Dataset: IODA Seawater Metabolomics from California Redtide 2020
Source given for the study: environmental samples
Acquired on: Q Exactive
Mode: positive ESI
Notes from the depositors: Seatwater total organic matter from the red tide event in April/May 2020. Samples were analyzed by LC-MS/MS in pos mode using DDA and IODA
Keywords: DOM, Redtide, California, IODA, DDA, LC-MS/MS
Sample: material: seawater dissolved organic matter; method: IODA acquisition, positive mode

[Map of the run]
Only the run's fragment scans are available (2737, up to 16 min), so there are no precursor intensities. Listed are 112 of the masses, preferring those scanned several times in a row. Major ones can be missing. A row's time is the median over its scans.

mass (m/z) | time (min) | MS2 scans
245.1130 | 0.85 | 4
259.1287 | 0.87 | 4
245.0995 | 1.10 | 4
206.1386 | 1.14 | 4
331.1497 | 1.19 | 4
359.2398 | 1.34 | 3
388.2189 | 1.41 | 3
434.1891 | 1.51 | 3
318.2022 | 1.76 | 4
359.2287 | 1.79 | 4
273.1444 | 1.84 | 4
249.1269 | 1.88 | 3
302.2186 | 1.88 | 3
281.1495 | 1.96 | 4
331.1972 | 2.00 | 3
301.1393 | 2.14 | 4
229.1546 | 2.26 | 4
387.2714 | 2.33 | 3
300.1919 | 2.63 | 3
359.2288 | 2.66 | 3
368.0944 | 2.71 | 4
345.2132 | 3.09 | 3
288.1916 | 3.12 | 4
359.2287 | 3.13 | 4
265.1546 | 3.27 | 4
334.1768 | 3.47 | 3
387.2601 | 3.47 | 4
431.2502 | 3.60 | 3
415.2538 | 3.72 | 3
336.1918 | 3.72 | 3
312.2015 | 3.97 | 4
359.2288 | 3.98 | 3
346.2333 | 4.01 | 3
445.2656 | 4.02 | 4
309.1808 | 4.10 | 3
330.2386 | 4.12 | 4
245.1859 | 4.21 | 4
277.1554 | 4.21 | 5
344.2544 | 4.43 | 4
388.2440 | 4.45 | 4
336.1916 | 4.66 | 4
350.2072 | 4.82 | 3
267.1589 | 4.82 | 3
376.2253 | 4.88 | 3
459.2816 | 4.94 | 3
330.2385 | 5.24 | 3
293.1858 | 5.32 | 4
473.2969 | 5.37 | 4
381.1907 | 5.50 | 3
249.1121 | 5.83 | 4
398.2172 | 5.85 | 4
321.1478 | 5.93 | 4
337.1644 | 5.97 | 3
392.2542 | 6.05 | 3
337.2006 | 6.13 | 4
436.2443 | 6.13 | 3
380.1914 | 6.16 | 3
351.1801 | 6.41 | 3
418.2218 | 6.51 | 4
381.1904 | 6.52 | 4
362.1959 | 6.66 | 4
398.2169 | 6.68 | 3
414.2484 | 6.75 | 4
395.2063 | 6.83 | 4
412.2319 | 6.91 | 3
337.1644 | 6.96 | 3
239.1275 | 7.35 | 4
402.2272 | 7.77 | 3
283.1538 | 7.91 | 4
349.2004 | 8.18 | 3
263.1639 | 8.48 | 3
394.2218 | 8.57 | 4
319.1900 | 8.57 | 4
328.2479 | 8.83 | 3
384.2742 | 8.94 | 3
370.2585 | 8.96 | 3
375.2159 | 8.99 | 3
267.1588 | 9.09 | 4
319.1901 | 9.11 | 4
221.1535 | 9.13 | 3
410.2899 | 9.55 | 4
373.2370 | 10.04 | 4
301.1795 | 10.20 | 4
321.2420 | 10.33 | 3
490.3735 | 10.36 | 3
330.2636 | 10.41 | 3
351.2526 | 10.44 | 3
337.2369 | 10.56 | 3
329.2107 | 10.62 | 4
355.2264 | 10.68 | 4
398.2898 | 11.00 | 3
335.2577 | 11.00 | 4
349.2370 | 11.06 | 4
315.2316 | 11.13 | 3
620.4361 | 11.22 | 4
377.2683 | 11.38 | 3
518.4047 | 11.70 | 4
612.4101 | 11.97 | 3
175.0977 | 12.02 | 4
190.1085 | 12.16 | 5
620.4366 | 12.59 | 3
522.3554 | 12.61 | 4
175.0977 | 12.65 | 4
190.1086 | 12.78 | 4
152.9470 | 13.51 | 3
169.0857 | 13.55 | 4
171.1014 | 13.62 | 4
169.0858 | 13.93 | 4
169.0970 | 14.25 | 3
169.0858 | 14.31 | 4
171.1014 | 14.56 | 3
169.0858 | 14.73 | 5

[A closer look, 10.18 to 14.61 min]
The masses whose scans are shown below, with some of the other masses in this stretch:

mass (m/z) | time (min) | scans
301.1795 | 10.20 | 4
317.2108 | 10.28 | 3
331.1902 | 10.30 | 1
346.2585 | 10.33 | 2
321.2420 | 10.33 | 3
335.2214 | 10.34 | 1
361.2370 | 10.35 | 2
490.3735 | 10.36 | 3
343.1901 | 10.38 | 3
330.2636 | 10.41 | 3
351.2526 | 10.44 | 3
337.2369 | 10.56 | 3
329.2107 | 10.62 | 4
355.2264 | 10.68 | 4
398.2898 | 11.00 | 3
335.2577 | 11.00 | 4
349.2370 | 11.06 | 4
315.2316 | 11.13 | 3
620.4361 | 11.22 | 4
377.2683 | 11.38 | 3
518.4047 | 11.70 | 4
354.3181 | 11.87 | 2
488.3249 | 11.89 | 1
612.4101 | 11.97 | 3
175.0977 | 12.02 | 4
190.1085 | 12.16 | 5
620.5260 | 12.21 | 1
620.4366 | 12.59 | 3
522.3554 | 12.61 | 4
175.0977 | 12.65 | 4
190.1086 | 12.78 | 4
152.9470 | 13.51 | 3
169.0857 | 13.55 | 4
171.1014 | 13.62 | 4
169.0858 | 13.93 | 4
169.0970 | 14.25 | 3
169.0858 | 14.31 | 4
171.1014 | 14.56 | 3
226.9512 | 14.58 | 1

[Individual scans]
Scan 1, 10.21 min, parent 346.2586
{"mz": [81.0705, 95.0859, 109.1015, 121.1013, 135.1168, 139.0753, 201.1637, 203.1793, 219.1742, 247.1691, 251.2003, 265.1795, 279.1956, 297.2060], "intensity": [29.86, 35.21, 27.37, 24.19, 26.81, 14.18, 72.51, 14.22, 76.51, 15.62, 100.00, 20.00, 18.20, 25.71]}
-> Composition C18H36NO5+; not identified further. Confidence 1.00.
Peaks:
  81.0705 = C6H9+
  95.0859 = C7H11+
  109.1015 = C8H13+
  135.1168 = C10H15+
  139.0753 = C8H11O2+
  201.1637 = C15H21+
  203.1793 = C15H23+
  219.1742 = C15H23O+
  247.1691 = C16H23O2+
  251.2003 = C16H27O2+
  265.1795 = C16H25O3+
  279.1956 = C17H27O3+
  297.2060 = C17H29O4+

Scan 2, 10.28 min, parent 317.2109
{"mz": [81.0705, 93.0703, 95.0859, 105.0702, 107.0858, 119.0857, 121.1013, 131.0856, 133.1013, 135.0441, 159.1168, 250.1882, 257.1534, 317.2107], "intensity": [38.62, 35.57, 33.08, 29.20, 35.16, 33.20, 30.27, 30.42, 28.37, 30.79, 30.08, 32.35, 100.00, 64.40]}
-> Ion C20H29O3+, likely [M+H]+ of C20H28O3; structure open. Confidence 0.74.
Peaks:
  81.0705 = C6H9+
  93.0703 = C7H9+
  95.0859 = C7H11+
  105.0702 = C8H9+
  107.0858 = C8H11+
  119.0857 = C9H11+ (loss of C11H18O3)
  135.0441 = C8H7O2+ (loss of C12H22O)
  159.1168 = C12H15+ (loss of C8H14O3)
  257.1534 = C17H21O2+ (loss of C3H8O)
  317.2107 = C20H29O3+ (precursor)

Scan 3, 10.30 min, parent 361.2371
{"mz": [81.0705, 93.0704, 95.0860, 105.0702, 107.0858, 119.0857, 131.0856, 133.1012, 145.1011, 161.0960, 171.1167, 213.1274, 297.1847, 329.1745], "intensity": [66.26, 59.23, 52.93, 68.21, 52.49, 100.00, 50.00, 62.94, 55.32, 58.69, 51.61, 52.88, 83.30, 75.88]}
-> Composition C22H33O4+; not identified further. Confidence 1.00.
Peaks:
  81.0705 = C6H9+
  93.0704 = C7H9+
  95.0860 = C7H11+
  105.0702 = C8H9+
  107.0858 = C8H11+
  119.0857 = C9H11+
  161.0960 = C11H13O+
  171.1167 = C13H15+ (loss of C9H18O4)
  213.1274 = C15H17O+ (loss of C7H16O3)
  297.1847 = C20H25O2+

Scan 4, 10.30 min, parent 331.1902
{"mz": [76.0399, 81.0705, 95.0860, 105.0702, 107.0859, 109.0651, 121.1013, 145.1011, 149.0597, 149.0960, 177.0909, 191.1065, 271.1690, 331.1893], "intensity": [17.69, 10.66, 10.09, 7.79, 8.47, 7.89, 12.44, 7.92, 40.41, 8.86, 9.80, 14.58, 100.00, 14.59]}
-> Composition C20H27O4+; not identified further. Confidence 1.00.
Peaks:
  81.0705 = C6H9+
  95.0860 = C7H11+
  105.0702 = C8H9+
  107.0859 = C8H11+
  109.0651 = C7H9O+
  149.0597 = C9H9O2+ (loss of C11H18O2)
  149.0960 = C10H13O+ (loss of C10H14O3)
  177.0909 = C11H13O2+ (loss of C9H14O2)
  191.1065 = C12H15O2+ (loss of C8H12O2)
  271.1690 = C18H23O2+ (loss of C2H4O2)
  331.1893 = C20H27O4+ (precursor)

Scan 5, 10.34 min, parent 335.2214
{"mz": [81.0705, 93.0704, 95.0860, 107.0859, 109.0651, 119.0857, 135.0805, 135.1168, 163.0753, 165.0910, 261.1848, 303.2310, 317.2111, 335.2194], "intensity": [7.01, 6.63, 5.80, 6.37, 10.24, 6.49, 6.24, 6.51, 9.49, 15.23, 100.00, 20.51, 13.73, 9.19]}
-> Composition C20H31O4+; not identified further. Confidence 1.00.
Peaks:
  81.0705 = C6H9+
  93.0704 = C7H9+
  95.0860 = C7H11+
  107.0859 = C8H11+
  109.0651 = C7H9O+
  119.0857 = C9H11+
  135.1168 = C10H15+
  163.0753 = C10H11O2+ (loss of C10H20O2)
  165.0910 = C10H13O2+ (loss of C10H18O2)
  261.1848 = C17H25O2+ (loss of C3H6O2)
  317.2111 = C20H29O3+ (loss of H2O)
  335.2194 = C20H31O4+ (precursor)

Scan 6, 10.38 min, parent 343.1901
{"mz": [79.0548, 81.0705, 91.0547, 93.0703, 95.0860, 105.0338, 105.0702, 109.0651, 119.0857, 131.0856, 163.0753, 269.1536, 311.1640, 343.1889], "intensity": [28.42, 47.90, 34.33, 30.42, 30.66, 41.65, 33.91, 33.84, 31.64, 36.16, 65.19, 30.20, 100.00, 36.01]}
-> Composition C21H27O4+; not identified further. Confidence 0.99.
Peaks:
  79.0548 = C6H7+
  81.0705 = C6H9+
  91.0547 = C7H7+
  93.0703 = C7H9+
  95.0860 = C7H11+
  105.0338 = C7H5O+
  105.0702 = C8H9+
  109.0651 = C7H9O+
  119.0857 = C9H11+
  163.0753 = C10H11O2+ (loss of C11H16O2)
  269.1536 = C18H21O2+ (loss of C3H6O2)
  311.1640 = C20H23O3+ (loss of CH4O)
  343.1889 = C21H27O4+ (precursor)

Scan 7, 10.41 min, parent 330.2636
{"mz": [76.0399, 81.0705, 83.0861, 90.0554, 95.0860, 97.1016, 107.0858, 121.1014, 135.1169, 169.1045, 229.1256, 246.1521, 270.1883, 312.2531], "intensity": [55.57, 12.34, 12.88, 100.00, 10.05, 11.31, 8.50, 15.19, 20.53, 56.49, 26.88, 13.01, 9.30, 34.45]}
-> Ion C18H36NO4+, likely [M+H]+ of C18H35NO4; structure open. Confidence 0.99.
Peaks:
  76.0399 = C2H6NO2+
  81.0705 = C6H9+
  83.0861 = C6H11+
  90.0554 = C3H8NO2+
  95.0860 = C7H11+
  97.1016 = C7H13+
  107.0858 = C8H11+
  135.1169 = C10H15+
  312.2531 = C18H34NO3+ (loss of H2O)

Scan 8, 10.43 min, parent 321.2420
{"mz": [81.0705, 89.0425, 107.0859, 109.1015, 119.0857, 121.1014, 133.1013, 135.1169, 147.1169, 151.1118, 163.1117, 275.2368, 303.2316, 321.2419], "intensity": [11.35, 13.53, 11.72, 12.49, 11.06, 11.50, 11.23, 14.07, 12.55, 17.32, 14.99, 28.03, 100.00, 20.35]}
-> Ion C20H33O3+, likely [M+H]+ of C20H32O3; structure open. Confidence 0.89.
Peaks:
  81.0705 = C6H9+
  107.0859 = C8H11+
  109.1015 = C8H13+
  119.0857 = C9H11+
  135.1169 = C10H15+ (loss of C10H18O3)
  147.1169 = C11H15+ (loss of C9H18O3)
  151.1118 = C10H15O+ (loss of C10H18O2)
  163.1117 = C11H15O+ (loss of C9H18O2)
  275.2368 = C19H31O+ (loss of CH2O2)
  303.2316 = C20H31O2+ (loss of H2O)
  321.2419 = C20H33O3+ (precursor)
Candidates for C20H32O3 [M+H]+, with the chance of each:
  12,15-Epoxy-13,14-dimethyloctadeca-12,14,16-trienoic acid, CC=Cc1oc(CCCCCCCCCCC(=O)O)c(C)c1C (35%)
  6-Oxocativic acid, CC1=CC(=O)C2C(C)(C)CCCC2(C)C1CCC(C)CC(=O)O (6%)
  none of these (59%)

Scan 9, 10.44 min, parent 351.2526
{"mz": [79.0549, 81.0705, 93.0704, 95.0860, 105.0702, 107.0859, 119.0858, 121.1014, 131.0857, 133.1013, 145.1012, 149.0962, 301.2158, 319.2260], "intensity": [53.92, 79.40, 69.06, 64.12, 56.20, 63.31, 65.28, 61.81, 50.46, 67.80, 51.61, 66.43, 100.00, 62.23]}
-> Composition C21H35O4+; not identified further. Confidence 1.00.
Peaks:
  79.0549 = C6H7+
  81.0705 = C6H9+
  93.0704 = C7H9+
  95.0860 = C7H11+
  105.0702 = C8H9+
  107.0859 = C8H11+
  119.0858 = C9H11+
  149.0962 = C10H13O+
  301.2158 = C20H29O2+
  319.2260 = C20H31O3+ (loss of CH4O)

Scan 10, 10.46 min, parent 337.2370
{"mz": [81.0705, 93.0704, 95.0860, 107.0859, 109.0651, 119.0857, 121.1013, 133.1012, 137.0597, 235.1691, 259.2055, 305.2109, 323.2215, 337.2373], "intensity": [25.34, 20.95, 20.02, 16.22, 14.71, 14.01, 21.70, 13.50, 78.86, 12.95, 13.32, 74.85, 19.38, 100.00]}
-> Composition C20H33O4+; not identified further. Confidence 1.00.
Peaks:
  81.0705 = C6H9+
  93.0704 = C7H9+
  95.0860 = C7H11+
  107.0859 = C8H11+
  109.0651 = C7H9O+
  119.0857 = C9H11+
  137.0597 = C8H9O2+
  235.1691 = C15H23O2+ (loss of C5H10O2)
  259.2055 = C18H27O+ (loss of C2H6O3)
  305.2109 = C19H29O3+ (loss of CH4O)
  323.2215 = C19H31O4+ (loss of CH2)
  337.2373 = C20H33O4+ (precursor)

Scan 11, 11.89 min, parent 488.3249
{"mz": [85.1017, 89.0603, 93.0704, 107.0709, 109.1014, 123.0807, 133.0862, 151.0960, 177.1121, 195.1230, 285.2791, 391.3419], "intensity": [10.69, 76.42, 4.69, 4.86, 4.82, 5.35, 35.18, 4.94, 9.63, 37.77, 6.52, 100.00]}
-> Likely CCCCCCCCCCCCCCOCCOCCOCCOCCOS(=O)(=O)O or a close isomer (C22H46O8S, [M+NH4]+). Confidence 0.74. Class: Organic sulfuric acids and derivatives.
Peaks:
  85.1017 = C6H13+
  89.0603 = C4H9O2+
  93.0704 = C7H9+
  107.0709 = C4H11O3+
  109.1014 = C8H13+
  151.0960 = C6H15O4+
  177.1121 = C8H17O4+
  195.1230 = C8H19O5+
  285.2791 = C18H37O2+
  391.3419 = C22H47O5+ (loss of H3NO3S)

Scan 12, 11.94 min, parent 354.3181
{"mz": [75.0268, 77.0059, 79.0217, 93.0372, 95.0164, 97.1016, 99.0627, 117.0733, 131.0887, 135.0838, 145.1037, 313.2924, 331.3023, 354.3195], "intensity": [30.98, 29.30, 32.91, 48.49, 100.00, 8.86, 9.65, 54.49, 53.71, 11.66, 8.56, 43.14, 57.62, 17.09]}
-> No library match. Formula: undetermined. Low-mass fragments fit 97.1016 C7H13+.

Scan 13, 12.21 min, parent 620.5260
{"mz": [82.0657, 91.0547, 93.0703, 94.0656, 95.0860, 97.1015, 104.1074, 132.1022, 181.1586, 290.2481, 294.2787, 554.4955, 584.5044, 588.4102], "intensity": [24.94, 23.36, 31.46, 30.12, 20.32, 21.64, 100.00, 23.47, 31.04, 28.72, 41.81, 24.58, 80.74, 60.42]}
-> A weak lead: Cer 38:4;O4, C38H69NO5, [M+H]+. Confidence 0.53.
Peaks:
  82.0657 = C5H8N+
  91.0547 = C7H7+
  93.0703 = C7H9+
  94.0656 = C6H8N+
  95.0860 = C7H11+
  97.1015 = C7H13+
  104.1074 = C5H14NO+
  132.1022 = C6H14NO2+
  181.1586 = C12H21O+
  290.2481 = C19H32NO+
  294.2787 = C19H36NO+
  584.5044 = C38H66NO3+ (loss of 2 H2O)

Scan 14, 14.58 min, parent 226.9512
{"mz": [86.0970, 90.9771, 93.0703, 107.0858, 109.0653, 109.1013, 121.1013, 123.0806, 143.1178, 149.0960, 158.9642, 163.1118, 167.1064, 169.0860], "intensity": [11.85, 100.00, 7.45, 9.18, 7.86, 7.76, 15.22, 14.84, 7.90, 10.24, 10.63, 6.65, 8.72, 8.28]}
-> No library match. Formula: undetermined.

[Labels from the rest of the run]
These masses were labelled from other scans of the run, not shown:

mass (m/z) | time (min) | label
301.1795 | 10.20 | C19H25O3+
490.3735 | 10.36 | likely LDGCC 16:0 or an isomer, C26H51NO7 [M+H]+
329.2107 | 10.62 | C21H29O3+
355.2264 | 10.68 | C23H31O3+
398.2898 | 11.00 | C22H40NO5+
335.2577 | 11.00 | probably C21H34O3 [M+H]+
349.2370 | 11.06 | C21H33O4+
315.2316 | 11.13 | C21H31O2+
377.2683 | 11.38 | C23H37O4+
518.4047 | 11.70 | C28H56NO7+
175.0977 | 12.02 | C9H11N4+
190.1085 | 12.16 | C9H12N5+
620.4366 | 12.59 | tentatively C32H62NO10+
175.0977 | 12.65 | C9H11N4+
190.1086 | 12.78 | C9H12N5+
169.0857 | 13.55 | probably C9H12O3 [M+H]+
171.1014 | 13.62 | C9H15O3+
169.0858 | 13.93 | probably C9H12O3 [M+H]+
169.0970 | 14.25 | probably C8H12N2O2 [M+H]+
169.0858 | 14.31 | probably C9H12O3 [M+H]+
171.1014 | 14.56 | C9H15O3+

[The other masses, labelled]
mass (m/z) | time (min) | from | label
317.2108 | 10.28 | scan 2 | probably C20H28O3 [M+H]+
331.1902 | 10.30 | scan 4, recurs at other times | C20H27O4+ (perhaps background, or a peak's tail)
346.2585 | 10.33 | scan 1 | C18H36NO5+
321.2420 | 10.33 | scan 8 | probably C20H32O3 [M+H]+
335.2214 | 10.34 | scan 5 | C20H31O4+
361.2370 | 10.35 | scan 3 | C22H33O4+
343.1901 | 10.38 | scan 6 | C21H27O4+
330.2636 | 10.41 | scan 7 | probably C18H35NO4 [M+H]+
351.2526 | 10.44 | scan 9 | C21H35O4+
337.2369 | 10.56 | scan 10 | C20H33O4+
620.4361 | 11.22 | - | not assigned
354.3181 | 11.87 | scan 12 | not assigned
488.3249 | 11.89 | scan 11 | likely CCCCCCCCCCCCCCOCCOCCOCCOCCOS(=O)(=O)O or an isomer, C22H46O8S [M+NH4]+, usually a lab contaminant
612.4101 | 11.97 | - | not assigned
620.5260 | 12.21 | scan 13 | tentatively Cer 38:4;O4, C38H69NO5 [M+H]+
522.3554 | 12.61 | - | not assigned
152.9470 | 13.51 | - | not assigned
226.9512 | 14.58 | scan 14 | not assigned